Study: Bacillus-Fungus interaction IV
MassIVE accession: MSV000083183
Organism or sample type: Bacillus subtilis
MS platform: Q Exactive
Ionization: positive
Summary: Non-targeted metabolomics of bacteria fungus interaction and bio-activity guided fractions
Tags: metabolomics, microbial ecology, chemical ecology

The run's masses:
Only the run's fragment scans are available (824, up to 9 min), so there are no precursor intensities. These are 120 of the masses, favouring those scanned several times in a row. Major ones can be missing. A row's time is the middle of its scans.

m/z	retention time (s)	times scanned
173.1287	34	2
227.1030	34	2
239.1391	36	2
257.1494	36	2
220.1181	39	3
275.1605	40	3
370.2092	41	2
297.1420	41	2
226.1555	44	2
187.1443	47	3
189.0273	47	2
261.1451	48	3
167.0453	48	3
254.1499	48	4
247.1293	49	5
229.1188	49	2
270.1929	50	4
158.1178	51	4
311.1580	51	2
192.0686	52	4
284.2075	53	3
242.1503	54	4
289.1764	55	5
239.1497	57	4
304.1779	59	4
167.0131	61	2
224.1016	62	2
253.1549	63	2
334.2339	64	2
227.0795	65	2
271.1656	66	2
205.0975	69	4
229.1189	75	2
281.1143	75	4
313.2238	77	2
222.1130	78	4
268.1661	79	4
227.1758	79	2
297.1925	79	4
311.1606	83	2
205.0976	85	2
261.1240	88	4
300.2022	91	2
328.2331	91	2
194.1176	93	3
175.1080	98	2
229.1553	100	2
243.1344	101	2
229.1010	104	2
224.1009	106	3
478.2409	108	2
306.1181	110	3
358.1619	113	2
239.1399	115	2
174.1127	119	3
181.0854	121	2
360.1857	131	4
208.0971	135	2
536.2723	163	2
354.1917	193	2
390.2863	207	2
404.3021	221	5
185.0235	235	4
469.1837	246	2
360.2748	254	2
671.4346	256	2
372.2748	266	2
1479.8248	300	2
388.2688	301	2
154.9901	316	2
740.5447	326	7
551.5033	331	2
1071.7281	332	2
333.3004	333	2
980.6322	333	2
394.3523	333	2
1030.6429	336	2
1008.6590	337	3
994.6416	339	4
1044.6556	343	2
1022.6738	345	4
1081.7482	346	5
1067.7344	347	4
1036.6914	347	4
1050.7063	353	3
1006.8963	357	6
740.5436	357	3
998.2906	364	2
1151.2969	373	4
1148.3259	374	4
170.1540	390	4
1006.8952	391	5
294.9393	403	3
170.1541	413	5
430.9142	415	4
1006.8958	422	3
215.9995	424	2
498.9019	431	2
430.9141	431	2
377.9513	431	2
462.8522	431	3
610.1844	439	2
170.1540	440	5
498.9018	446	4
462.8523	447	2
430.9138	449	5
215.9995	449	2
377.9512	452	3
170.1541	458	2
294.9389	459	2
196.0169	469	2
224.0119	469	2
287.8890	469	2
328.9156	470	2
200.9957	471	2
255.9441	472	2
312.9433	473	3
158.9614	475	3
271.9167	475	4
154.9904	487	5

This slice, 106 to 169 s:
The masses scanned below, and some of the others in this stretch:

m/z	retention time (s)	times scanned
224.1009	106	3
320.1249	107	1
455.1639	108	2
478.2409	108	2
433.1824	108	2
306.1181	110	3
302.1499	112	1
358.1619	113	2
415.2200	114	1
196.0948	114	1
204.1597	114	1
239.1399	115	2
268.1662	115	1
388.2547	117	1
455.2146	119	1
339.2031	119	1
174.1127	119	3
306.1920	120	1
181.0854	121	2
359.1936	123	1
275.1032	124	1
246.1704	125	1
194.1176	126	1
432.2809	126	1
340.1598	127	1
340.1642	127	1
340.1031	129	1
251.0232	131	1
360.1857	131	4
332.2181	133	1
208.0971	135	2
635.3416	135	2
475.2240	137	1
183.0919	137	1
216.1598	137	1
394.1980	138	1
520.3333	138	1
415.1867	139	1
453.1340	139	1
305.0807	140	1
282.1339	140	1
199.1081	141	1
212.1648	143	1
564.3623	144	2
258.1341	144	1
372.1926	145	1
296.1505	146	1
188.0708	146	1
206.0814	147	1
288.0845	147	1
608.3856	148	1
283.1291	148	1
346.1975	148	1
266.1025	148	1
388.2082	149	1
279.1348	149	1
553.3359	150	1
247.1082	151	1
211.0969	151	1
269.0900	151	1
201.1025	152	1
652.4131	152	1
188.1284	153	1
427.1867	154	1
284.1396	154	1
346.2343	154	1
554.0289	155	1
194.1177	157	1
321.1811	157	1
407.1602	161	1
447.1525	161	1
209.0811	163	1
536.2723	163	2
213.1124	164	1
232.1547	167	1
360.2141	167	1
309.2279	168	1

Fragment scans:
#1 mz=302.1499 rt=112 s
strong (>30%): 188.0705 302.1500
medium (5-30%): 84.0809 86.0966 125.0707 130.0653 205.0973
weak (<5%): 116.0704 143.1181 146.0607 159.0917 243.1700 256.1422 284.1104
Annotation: [M+H]+ of C16H19N3O3; a weak lead is prolyltryptophan, O=C(O)C(Cc1c[nH]c2ccccc12)NC(=O)C1CCCN1 or something close to it. (p = 0.67). Class: Carboxylic acids and derivatives.
Annotated peaks: m/z 84.0809 C5H10N+; m/z 86.0966 C5H12N+; m/z 116.0704 C5H10NO2+; m/z 125.0707 C6H9N2O+; m/z 130.0653 C9H8N+; m/z 143.1181 C7H15N2O+; m/z 146.0607 C9H8NO+; m/z 159.0917 C10H11N2+; m/z 188.0705 C11H10NO2+; m/z 205.0973 C11H13N2O2+; m/z 302.1500 precursor

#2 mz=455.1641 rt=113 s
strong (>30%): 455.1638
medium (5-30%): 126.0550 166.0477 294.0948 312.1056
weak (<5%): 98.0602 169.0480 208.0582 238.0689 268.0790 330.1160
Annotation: Tentative composition C18H28N2NaO10+. (p = 0.66).
Structure candidates for C18H28N2O10 [M+Na]+, most likely first: O=C(CN1CCCC1=O)OCC(O)C(O)C(O)C(O)COC(=O)CN1CCCC1=O (in silico), p=13%; other, p=87%
Annotated peaks: m/z 98.0602 C5H8NO+; m/z 126.0550 C6H8NO2+; m/z 166.0477 C6H9NNaO3+; m/z 208.0582 C8H11NNaO4+; m/z 238.0689 C9H13NNaO5+; m/z 268.0790 C10H15NNaO6+; m/z 294.0948 C12H17NNaO6+; m/z 312.1056 C12H19NNaO7+; m/z 330.1160 C12H21NNaO8+; m/z 455.1638 precursor

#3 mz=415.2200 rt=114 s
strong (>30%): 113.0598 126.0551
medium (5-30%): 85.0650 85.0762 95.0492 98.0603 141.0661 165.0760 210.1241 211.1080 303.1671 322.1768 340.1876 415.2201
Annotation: Tentative composition C18H31N4O7+. A better scan would help confirm this. (p = 0.71).
Annotated peaks: m/z 85.0650 C5H9O+; m/z 85.0762 C4H9N2+; m/z 95.0492 C6H7O+; m/z 98.0603 C5H8NO+; m/z 113.0598 C6H9O2+; m/z 126.0551 C6H8NO2+; m/z 141.0661 C6H9N2O2+; m/z 165.0760 C6H13O5+; m/z 210.1241 C10H16N3O2+; m/z 211.1080 C10H15N2O3+; m/z 303.1671 C12H23N4O5+; m/z 322.1768 C16H24N3O4+; m/z 340.1876 C16H26N3O5+; m/z 415.2201 precursor

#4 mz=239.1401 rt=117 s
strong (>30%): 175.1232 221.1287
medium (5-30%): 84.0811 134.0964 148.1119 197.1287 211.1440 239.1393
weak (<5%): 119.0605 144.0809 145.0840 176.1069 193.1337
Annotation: Tentative composition C12H19N2O3+. Possibly formed in the source. (p = 0.76).
Annotated peaks: m/z 84.0811 C5H10N+; m/z 119.0605 C7H7N2+; m/z 134.0964 C9H12N+; m/z 148.1119 C10H14N+; m/z 175.1232 C11H15N2+; m/z 176.1069 C11H14NO+; m/z 197.1287 C10H17N2O2+; m/z 211.1440 C11H19N2O2+; m/z 221.1287 C12H17N2O2+; m/z 239.1393 precursor

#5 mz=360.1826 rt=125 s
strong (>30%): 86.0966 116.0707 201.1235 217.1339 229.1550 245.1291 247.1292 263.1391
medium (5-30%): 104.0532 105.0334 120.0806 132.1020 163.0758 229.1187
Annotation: Fragments with one fitting formula: 120.0806 C8H10N+, 116.0707 C5H10NO2+, 86.0966 C5H12N+. Possible markers: 120.0806 (phenylalanine immonium), 86.0966 (leucine or isoleucine immonium).

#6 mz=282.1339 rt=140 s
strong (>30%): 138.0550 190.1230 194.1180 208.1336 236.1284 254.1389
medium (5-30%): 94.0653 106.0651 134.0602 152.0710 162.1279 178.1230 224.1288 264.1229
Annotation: Likely formula C14H19NO5 ([M+H]+, ion C14H20NO5+). (p = 0.97).
Annotated peaks: m/z 94.0653 C6H8N+; m/z 106.0651 C7H8N+; m/z 134.0602 C8H8NO+; m/z 138.0550 C7H8NO2+; m/z 152.0710 C8H10NO2+; m/z 162.1279 C11H16N+; m/z 178.1230 C11H16NO+; m/z 190.1230 C12H16NO+; m/z 194.1180 C11H16NO2+; m/z 208.1336 C12H18NO2+; m/z 224.1288 C12H18NO3+; m/z 236.1284 C13H18NO3+; m/z 254.1389 C13H20NO4+; m/z 264.1229 C14H18NO4+

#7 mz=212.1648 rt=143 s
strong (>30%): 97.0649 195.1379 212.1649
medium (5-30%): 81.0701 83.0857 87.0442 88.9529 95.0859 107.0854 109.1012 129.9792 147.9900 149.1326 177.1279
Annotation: Composition C12H22NO2+; not identified further. (p = 0.99).
Annotated peaks: m/z 81.0701 C6H9+; m/z 83.0857 C6H11+; m/z 87.0442 C4H7O2+; m/z 95.0859 C7H11+; m/z 97.0649 C6H9O+; m/z 107.0854 C8H11+; m/z 109.1012 C8H13+; m/z 149.1326 C11H17+; m/z 177.1279 C12H17O+; m/z 195.1379 C12H19O2+; m/z 212.1649 precursor

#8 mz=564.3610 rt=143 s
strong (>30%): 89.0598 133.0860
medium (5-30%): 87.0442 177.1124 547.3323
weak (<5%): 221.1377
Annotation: Level 2: dodecaethylene glycol | C24H50O13 | [M+NH4]+ | OCCOCCOCCOCCOCCOCCOCCOCCOCCOCCOCCOCCO Regioisomers cannot be ruled out by MS2.
Annotated peaks: m/z 87.0442 C4H7O2+; m/z 89.0598 C4H9O2+ from *CCOCCO; m/z 133.0860 C6H13O3+ from *CCOCCOCCO; m/z 177.1124 C8H17O4+ from *CCOCCOCCOCCO; m/z 221.1377 C10H21O5+ from *CCOCCOCCOCCOCCO; m/z 547.3323 C24H51O13+

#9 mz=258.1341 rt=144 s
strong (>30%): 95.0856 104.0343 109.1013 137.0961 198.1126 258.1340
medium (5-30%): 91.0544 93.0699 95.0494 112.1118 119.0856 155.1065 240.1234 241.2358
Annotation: Likely formula C12H19NO5 ([M+H]+, ion C12H20NO5+). (p = 0.86).
Annotated peaks: m/z 91.0544 C7H7+; m/z 93.0699 C7H9+; m/z 95.0494 C6H7O+; m/z 95.0856 C7H11+; m/z 104.0343 C3H6NO3+; m/z 109.1013 C8H13+; m/z 112.1118 C7H14N+; m/z 119.0856 C9H11+; m/z 137.0961 C9H13O+; m/z 155.1065 C9H15O2+; m/z 198.1126 C10H16NO3+; m/z 240.1234 C12H18NO4+; m/z 258.1340 precursor

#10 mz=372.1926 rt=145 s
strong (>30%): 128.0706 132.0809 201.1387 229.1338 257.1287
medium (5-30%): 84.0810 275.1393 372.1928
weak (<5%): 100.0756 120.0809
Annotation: Likely formula C20H25N3O4 ([M+H]+, ion C20H26N3O4+). (p = 0.97). Class: Carboxylic acids and derivatives.
Annotated peaks: m/z 84.0810 C5H10N+; m/z 128.0706 C6H10NO2+; m/z 132.0809 C9H10N+; m/z 201.1387 C13H17N2+; m/z 229.1338 C14H17N2O+; m/z 257.1287 C15H17N2O2+; m/z 275.1393 C15H19N2O3+; m/z 372.1928 precursor

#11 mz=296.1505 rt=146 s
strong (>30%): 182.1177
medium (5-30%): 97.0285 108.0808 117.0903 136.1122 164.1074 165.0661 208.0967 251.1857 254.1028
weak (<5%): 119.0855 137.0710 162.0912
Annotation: Composition C15H22NO5+; not identified further. (p = 0.99).
Annotated peaks: m/z 97.0285 C5H5O2+; m/z 108.0808 C7H10N+; m/z 117.0903 C6H13O2+; m/z 119.0855 C9H11+; m/z 136.1122 C9H14N+; m/z 164.1074 C10H14NO+; m/z 182.1177 C10H16NO2+; m/z 208.0967 C11H14NO3+; m/z 254.1028 C12H16NO5+

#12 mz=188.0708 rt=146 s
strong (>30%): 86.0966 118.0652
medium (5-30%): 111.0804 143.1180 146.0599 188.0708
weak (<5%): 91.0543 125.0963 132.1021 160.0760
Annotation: Composition C11H10NO2+; not identified further. (p = 0.98).
Annotated peaks: m/z 118.0652 C8H8N+; m/z 146.0599 C9H8NO+; m/z 188.0708 precursor

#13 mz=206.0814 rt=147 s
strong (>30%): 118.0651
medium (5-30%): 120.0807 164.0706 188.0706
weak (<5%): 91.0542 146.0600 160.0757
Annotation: Composition C11H12NO3+; not identified further. (p = 1.00).
Annotated peaks: m/z 118.0651 C8H8N+; m/z 120.0807 C8H10N+; m/z 146.0600 C9H8NO+; m/z 164.0706 C9H10NO2+; m/z 188.0706 C11H10NO2+

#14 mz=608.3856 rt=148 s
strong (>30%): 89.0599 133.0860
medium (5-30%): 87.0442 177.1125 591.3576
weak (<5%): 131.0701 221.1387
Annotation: Formula C26H54O14, ion [M+NH4]+. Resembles HO-PEG13-OH (OCCOCCOCCOCCOCCOCCOCCOCCOCCOCCOCCOCCOCCO) but not peak for peak; possibly an isomer.
Annotated peaks: m/z 87.0442 C4H7O2+; m/z 89.0599 C4H9O2+; m/z 133.0860 C6H13O3+; m/z 177.1125 C8H17O4+; m/z 221.1387 C10H21O5+

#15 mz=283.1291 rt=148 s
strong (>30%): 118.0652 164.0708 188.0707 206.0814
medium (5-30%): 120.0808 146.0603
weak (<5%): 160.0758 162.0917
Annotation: Likely formula C13H15NO5 ([M+NH4]+, ion C13H19N2O5+). (p = 0.90).
Structure candidates for C13H15NO5 [M+NH4]+, most likely first: CC(=O)NC(C(=O)O)C(OC(C)=O)c1ccccc1 (in silico), p=17%; other, p=83%
Annotated peaks: m/z 118.0652 C8H8N+; m/z 120.0808 C8H10N+; m/z 146.0603 C9H8NO+; m/z 164.0708 C9H10NO2+; m/z 188.0707 C11H10NO2+; m/z 206.0814 C11H12NO3+

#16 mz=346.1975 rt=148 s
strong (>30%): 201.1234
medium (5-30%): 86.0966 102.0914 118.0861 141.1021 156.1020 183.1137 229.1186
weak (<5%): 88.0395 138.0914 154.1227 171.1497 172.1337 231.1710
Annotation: Likely formula C15H27N3O6 ([M+H]+, ion C15H28N3O6+). (p = 0.93).
Structure candidates for C15H27N3O6 [M+H]+, most likely first: Asp-Ile-Val, CCC(C)C(NC(=O)C(N)CC(=O)O)C(=O)NC(C(=O)O)C(C)C, p=15%; Asp-Leu-Val, CC(C)CC(NC(=O)C(N)CC(=O)O)C(=O)NC(C(=O)O)C(C)C, p=12%; other, p=73%
Annotated peaks: m/z 86.0966 C5H12N+; m/z 102.0914 C5H12NO+; m/z 118.0861 C5H12NO2+; m/z 141.1021 C7H13N2O+; m/z 156.1020 C8H14NO2+; m/z 171.1497 C9H19N2O+; m/z 183.1137 C9H15N2O2+; m/z 201.1234 C9H17N2O3+; m/z 229.1186 C10H17N2O4+

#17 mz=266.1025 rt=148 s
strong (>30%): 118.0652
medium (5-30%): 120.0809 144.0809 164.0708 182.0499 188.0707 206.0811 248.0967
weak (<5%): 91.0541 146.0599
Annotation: Elutes with scan 15, and together they fit one molecule, C13H15NO5, as [M+NH4]+ there and [M+H]+ here. So this ion is probably C13H16NO5+.
Structure candidates for C13H15NO5 [M+H]+, most likely first: CC(=O)NC(C(=O)O)C(OC(C)=O)c1ccccc1 (in silico), p=11%; other, p=89%
Annotated peaks: m/z 91.0541 C7H7+; m/z 118.0652 C8H8N+; m/z 120.0809 C8H10N+; m/z 144.0809 C10H10N+; m/z 146.0599 C9H8NO+; m/z 164.0708 C9H10NO2+; m/z 188.0707 C11H10NO2+; m/z 206.0811 C11H12NO3+

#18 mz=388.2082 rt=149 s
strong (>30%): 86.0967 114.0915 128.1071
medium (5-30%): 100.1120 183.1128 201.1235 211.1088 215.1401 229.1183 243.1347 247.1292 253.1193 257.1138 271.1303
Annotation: Likely formula C17H29N3O7 ([M+H]+, ion C17H30N3O7+). (p = 0.96).
Annotated peaks: m/z 86.0967 C5H12N+; m/z 100.1120 C6H14N+; m/z 114.0915 C6H12NO+; m/z 128.1071 C7H14NO+; m/z 183.1128 C9H15N2O2+; m/z 201.1235 C9H17N2O3+; m/z 211.1088 C10H15N2O3+; m/z 215.1401 C10H19N2O3+; m/z 229.1183 C10H17N2O4+; m/z 243.1347 C11H19N2O4+; m/z 247.1292 C10H19N2O5+; m/z 253.1193 C12H17N2O4+; m/z 257.1138 C11H17N2O5+; m/z 271.1303 C12H19N2O5+

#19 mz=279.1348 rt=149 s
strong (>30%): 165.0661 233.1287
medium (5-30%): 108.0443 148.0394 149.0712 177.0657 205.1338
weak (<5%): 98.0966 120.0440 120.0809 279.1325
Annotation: Composition C14H19N2O4+; not identified further. (p = 0.99).
Annotated peaks: m/z 98.0966 C6H12N+; m/z 108.0443 C6H6NO+; m/z 120.0440 C7H6NO+; m/z 120.0809 C8H10N+; m/z 148.0394 C8H6NO2+; m/z 149.0712 C8H9N2O+; m/z 165.0661 C8H9N2O2+; m/z 177.0657 C9H9N2O2+; m/z 205.1338 C12H17N2O+; m/z 233.1287 C13H17N2O2+; m/z 279.1325 precursor

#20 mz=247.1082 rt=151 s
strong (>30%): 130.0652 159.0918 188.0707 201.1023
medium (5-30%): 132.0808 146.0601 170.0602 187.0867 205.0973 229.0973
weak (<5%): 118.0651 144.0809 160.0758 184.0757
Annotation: N-Acetyltryptophan, C13H14N2O3, [M+H]+, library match (level 2). SMILES CC(=O)NC(Cc1c[nH]c2ccccc12)C(=O)O.
Annotated peaks: m/z 118.0651 C8H8N+ from *c1c[nH]c2ccccc12; m/z 130.0652 C9H8N+ indolylmethyl (quinolinium); m/z 132.0808 C9H10N+ from *Cc1c[nH]c2ccccc12; m/z 144.0809 C10H10N+; m/z 146.0601 C9H8NO+; m/z 159.0918 C10H11N2+ tryptophan immonium; m/z 160.0758 C10H10NO+; m/z 170.0602 C11H8NO+; m/z 184.0757 C12H10NO+; m/z 187.0867 C11H11N2O+; m/z 188.0707 C11H10NO2+ from *C(Cc1c[nH]c2ccccc12)C(=O)O; m/z 201.1023 C12H13N2O+; m/z 205.0973 C11H13N2O2+; m/z 229.0973 C13H13N2O2+

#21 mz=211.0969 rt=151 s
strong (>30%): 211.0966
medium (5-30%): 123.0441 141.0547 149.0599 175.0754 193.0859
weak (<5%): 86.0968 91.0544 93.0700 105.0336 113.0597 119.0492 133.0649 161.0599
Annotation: Composition C11H15O4+; not identified further. (p = 1.00).
Annotated peaks: m/z 91.0544 C7H7+; m/z 93.0700 C7H9+; m/z 105.0336 C7H5O+; m/z 113.0597 C6H9O2+; m/z 119.0492 C8H7O+; m/z 123.0441 C7H7O2+; m/z 133.0649 C9H9O+; m/z 141.0547 C7H9O3+; m/z 149.0599 C9H9O2+; m/z 161.0599 C10H9O2+; m/z 175.0754 C11H11O2+; m/z 193.0859 C11H13O3+; m/z 211.0966 precursor

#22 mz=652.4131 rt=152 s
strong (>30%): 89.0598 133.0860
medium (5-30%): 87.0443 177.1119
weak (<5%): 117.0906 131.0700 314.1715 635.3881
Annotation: Tentative: HO-PEG14-OH (C28H58O15, [M+NH4]+), OCCOCCOCCOCCOCCOCCOCCOCCOCCOCCOCCOCCOCCOCCO, or a close isomer.
Annotated peaks: m/z 87.0443 C4H7O2+; m/z 89.0598 C4H9O2+; m/z 117.0906 C6H13O2+; m/z 131.0700 C6H11O3+; m/z 133.0860 C6H13O3+; m/z 177.1119 C8H17O4+; m/z 635.3881 C28H59O15+

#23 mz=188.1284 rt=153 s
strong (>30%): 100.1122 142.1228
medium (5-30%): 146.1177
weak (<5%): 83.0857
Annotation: Likely formula C9H17NO3 ([M+H]+, ion C9H18NO3+). (p = 0.99).
Structure candidates for C9H17NO3 [M+H]+, most likely first: 2-acetamidoheptanoic acid, CCCCCC(NC(C)=O)C(=O)O, p=32%; other, p=68%
Annotated peaks: m/z 83.0857 C6H11+; m/z 100.1122 C6H14N+; m/z 142.1228 C8H16NO+; m/z 146.1177 C7H16NO2+

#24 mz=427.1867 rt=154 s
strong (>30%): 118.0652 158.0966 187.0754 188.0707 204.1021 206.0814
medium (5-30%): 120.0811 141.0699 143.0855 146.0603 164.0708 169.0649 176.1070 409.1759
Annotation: Likely formula C23H26N2O6 ([M+H]+, ion C23H27N2O6+). (p = 0.94).
Annotated peaks: m/z 118.0652 C8H8N+; m/z 120.0811 C8H10N+; m/z 141.0699 C11H9+; m/z 143.0855 C11H11+; m/z 146.0603 C9H8NO+; m/z 158.0966 C11H12N+; m/z 164.0708 C9H10NO2+; m/z 169.0649 C12H9O+; m/z 176.1070 C11H14NO+; m/z 187.0754 C12H11O2+; m/z 188.0707 C11H10NO2+; m/z 204.1021 C12H14NO2+; m/z 206.0814 C11H12NO3+; m/z 409.1759 C23H25N2O5+

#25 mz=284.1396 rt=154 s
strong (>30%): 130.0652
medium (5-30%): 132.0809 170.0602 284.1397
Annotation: [M+H]+ of cyclo(L-Trp-L-Pro) (C16H17N3O2); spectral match. O=C1NC(Cc2c[nH]c3ccccc23)C(=O)N2CCCC12.
Annotated peaks: m/z 130.0652 C9H8N+ indolylmethyl (quinolinium); m/z 132.0809 C9H10N+ from *Cc1c[nH]c2ccccc12; m/z 170.0602 C11H8NO+; m/z 284.1397 precursor

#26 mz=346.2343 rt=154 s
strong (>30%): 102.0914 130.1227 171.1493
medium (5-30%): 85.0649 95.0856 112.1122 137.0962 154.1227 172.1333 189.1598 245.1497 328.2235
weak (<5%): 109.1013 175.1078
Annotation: Likely formula C16H31N3O5 ([M+H]+, ion C16H32N3O5+). (p = 0.91). Class: Carboxylic acids and derivatives.
Annotated peaks: m/z 85.0649 C5H9O+; m/z 95.0856 C7H11+; m/z 102.0914 C5H12NO+; m/z 109.1013 C8H13+; m/z 112.1122 C7H14N+; m/z 130.1227 C7H16NO+; m/z 137.0962 C9H13O+; m/z 154.1227 C9H16NO+; m/z 171.1493 C9H19N2O+; m/z 172.1333 C9H18NO2+; m/z 175.1078 C7H15N2O3+; m/z 189.1598 C9H21N2O2+; m/z 245.1497 C11H21N2O4+; m/z 328.2235 C16H30N3O4+

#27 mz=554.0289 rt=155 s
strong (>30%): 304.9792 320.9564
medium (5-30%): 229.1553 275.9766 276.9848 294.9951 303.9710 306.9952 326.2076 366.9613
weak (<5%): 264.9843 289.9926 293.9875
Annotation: Likely inorganic or metal-containing ion. (p = 0.80)

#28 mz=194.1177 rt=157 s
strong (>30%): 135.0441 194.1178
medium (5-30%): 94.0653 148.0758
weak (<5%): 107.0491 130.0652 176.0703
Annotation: Composition C11H16NO2+; not identified further. (p = 1.00).
Structure candidates, most likely first: isoproterenol, CC(C)NCC(O)c1ccc(O)c(O)c1 as [M+H-H2O]+, p=14%; 2-phenyl-2-(propan-2-ylamino)acetic acid, CC(C)NC(C(=O)O)c1ccccc1 as [M+H]+, p=6%; (4-carboxyphenyl)methyl-trimethylazanium, C[N+](C)(C)Cc1ccc(C(=O)O)cc1 as [M]+, p=5%; 2-phenyl-2-(propylamino)acetic acid, CCCNC(C(=O)O)c1ccccc1 as [M+H]+, p=4%; other, p=71%
Annotated peaks: m/z 94.0653 C6H8N+; m/z 107.0491 C7H7O+; m/z 130.0652 C9H8N+; m/z 135.0441 C8H7O2+; m/z 148.0758 C9H10NO+; m/z 194.1178 precursor

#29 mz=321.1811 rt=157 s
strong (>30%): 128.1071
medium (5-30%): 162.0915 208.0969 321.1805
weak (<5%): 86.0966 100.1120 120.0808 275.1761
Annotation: Likely formula C17H24N2O4 ([M+H]+, ion C17H25N2O4+). (p = 0.94).
Structure candidates for C17H24N2O4 [M+H]+, most likely first: CC(=O)NC(CC(C)C)C(=O)NC(Cc1ccccc1)C(=O)O, p=14%; other, p=86%
Annotated peaks: m/z 86.0966 C5H12N+; m/z 128.1071 C7H14NO+; m/z 162.0915 C10H12NO+; m/z 208.0969 C11H14NO3+; m/z 321.1805 precursor

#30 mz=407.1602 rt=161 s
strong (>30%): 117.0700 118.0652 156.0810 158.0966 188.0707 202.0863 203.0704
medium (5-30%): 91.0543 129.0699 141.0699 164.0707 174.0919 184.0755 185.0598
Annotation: Composition C23H23N2O5+; not identified further. Another ion of the same compound would help confirm this. (p = 0.94).
Annotated peaks: m/z 91.0543 C7H7+; m/z 117.0700 C9H9+; m/z 118.0652 C8H8N+; m/z 129.0699 C10H9+; m/z 141.0699 C11H9+; m/z 156.0810 C11H10N+; m/z 158.0966 C11H12N+; m/z 164.0707 C9H10NO2+; m/z 174.0919 C11H12NO+; m/z 184.0755 C12H10NO+; m/z 185.0598 C12H9O2+; m/z 188.0707 C11H10NO2+; m/z 202.0863 C12H12NO2+; m/z 203.0704 C12H11O3+

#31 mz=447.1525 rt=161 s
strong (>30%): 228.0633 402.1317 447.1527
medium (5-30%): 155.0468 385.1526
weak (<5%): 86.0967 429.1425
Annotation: Composition C25H23N2O6+; not identified further. Possibly formed in the source. (p = 0.96).
Annotated peaks: m/z 228.0633 C10H12O6+•; m/z 402.1317 C24H20NO5+; m/z 447.1527 precursor

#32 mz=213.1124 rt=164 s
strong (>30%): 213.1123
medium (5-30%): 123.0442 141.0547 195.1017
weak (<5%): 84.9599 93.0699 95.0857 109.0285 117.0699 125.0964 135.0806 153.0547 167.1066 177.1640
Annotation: Likely formula C11H16O4 ([M+H]+, ion C11H17O4+). (p = 0.98).
Structure candidates for C11H16O4 [M+H]+, most likely first: 5-(1-hydroxybutyl)-4-methoxy-6-methyl-2H-pyran-2-one, CCCC(O)c1c(OC)cc(=O)oc1C, p=24%; CCCC(O)Cc1cc(OC)cc(=O)o1 (in silico), p=4%; other, p=72%
Annotated peaks: m/z 95.0857 C7H11+; m/z 109.0285 C6H5O2+; m/z 117.0699 C9H9+; m/z 123.0442 C7H7O2+; m/z 141.0547 C7H9O3+; m/z 153.0547 C8H9O3+; m/z 195.1017 C11H15O3+; m/z 213.1123 precursor

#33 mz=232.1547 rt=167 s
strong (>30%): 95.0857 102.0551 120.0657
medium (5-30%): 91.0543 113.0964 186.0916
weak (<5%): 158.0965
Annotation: Composition C11H22NO4+; not identified further. (p = 1.00).
Annotated peaks: m/z 91.0543 C7H7+; m/z 95.0857 C7H11+; m/z 102.0551 C4H8NO2+; m/z 113.0964 C7H13O+; m/z 120.0657 C4H10NO3+

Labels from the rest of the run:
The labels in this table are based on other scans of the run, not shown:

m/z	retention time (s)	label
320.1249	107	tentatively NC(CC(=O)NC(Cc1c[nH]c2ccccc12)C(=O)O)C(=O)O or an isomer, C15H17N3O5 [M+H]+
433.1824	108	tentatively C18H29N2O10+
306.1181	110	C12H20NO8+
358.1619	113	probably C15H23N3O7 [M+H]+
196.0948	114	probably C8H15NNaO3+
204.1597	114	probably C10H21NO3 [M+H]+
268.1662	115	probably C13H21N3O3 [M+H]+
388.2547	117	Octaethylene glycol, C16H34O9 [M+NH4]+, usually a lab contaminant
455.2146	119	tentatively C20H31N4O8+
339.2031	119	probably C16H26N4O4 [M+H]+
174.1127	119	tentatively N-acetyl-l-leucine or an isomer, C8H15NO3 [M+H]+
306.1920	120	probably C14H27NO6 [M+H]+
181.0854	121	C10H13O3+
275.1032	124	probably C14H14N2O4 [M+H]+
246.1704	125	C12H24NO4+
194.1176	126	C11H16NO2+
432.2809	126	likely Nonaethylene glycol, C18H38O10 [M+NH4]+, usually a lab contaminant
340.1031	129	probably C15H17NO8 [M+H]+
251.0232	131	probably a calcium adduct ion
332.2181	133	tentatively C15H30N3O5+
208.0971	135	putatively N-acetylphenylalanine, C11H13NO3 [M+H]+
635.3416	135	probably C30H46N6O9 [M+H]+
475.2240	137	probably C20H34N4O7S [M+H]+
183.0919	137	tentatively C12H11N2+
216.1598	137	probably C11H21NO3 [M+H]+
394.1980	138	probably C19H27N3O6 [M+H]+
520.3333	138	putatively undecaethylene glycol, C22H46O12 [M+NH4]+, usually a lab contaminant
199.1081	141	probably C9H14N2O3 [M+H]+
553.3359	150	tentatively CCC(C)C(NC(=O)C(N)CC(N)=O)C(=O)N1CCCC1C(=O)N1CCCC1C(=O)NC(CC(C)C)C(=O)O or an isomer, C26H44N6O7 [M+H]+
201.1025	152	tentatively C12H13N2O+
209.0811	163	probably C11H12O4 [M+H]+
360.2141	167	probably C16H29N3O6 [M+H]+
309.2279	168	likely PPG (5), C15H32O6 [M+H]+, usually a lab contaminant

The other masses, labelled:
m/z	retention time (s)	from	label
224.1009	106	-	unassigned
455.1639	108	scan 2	tentatively C18H28N2NaO10+
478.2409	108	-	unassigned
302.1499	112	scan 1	tentatively prolyltryptophan or an isomer, C16H19N3O3 [M+H]+
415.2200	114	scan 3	tentatively C18H31N4O7+
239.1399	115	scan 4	tentatively C12H19N2O3+
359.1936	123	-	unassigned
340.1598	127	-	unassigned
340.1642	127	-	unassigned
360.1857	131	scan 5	unassigned
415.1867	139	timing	probably [2M+H]+ of the molecule that gives 208.0971 (putatively N-acetylphenylalanine)
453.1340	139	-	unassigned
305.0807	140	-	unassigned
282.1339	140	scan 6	probably C14H19NO5 [M+H]+
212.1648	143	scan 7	C12H22NO2+
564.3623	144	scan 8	putatively dodecaethylene glycol, C24H50O13 [M+NH4]+, usually a lab contaminant
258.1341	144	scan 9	probably C12H19NO5 [M+H]+
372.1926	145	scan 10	probably C20H25N3O4 [M+H]+
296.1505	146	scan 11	C15H22NO5+
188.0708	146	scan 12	C11H10NO2+
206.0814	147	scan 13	C11H12NO3+
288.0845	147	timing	probably [M+Na]+ of the molecule that gives 266.1025 (C13H15NO5)
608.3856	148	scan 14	tentatively HO-PEG13-OH or an isomer, C26H54O14 [M+NH4]+, usually a lab contaminant
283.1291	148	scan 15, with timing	probably [M+NH4]+ of the molecule that gives 266.1025 (C13H15NO5)
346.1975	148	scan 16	probably C15H27N3O6 [M+H]+
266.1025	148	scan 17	probably C13H15NO5 [M+H]+
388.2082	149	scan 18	probably C17H29N3O7 [M+H]+
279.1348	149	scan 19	C14H19N2O4+
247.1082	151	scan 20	putatively N-Acetyltryptophan, C13H14N2O3 [M+H]+
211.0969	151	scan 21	C11H15O4+
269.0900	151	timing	probably [M+Na]+ of the molecule that gives 247.1082 (putatively N-Acetyltryptophan)
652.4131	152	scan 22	tentatively HO-PEG14-OH or an isomer, C28H58O15 [M+NH4]+, usually a lab contaminant
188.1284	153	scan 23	probably C9H17NO3 [M+H]+
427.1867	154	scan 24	probably C23H26N2O6 [M+H]+
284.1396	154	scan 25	putatively cyclo(L-Trp-L-Pro), C16H17N3O2 [M+H]+
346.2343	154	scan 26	probably C16H31N3O5 [M+H]+
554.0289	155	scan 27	probably an inorganic or metal-containing ion
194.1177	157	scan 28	C11H16NO2+
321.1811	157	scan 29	probably C17H24N2O4 [M+H]+
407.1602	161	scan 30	probably C23H23N2O5+
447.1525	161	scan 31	probably C25H23N2O6+
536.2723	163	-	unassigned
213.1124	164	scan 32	probably C11H16O4 [M+H]+
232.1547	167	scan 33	C11H22NO4+

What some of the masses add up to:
- At 135 s, 2 masses probably come from one molecule, putatively N-acetylphenylalanine (C11H13NO3): 208.0971 [M+H]+ and 415.1867 [2M+H]+.
- At 148 s, 3 masses probably come from one molecule, C13H15NO5: 266.1025 [M+H]+, 288.0845 [M+Na]+ and 283.1291 [M+NH4]+.
- At 151 s, 2 masses probably come from one molecule, putatively N-Acetyltryptophan (C13H14N2O3): 247.1082 [M+H]+ and 269.0900 [M+Na]+.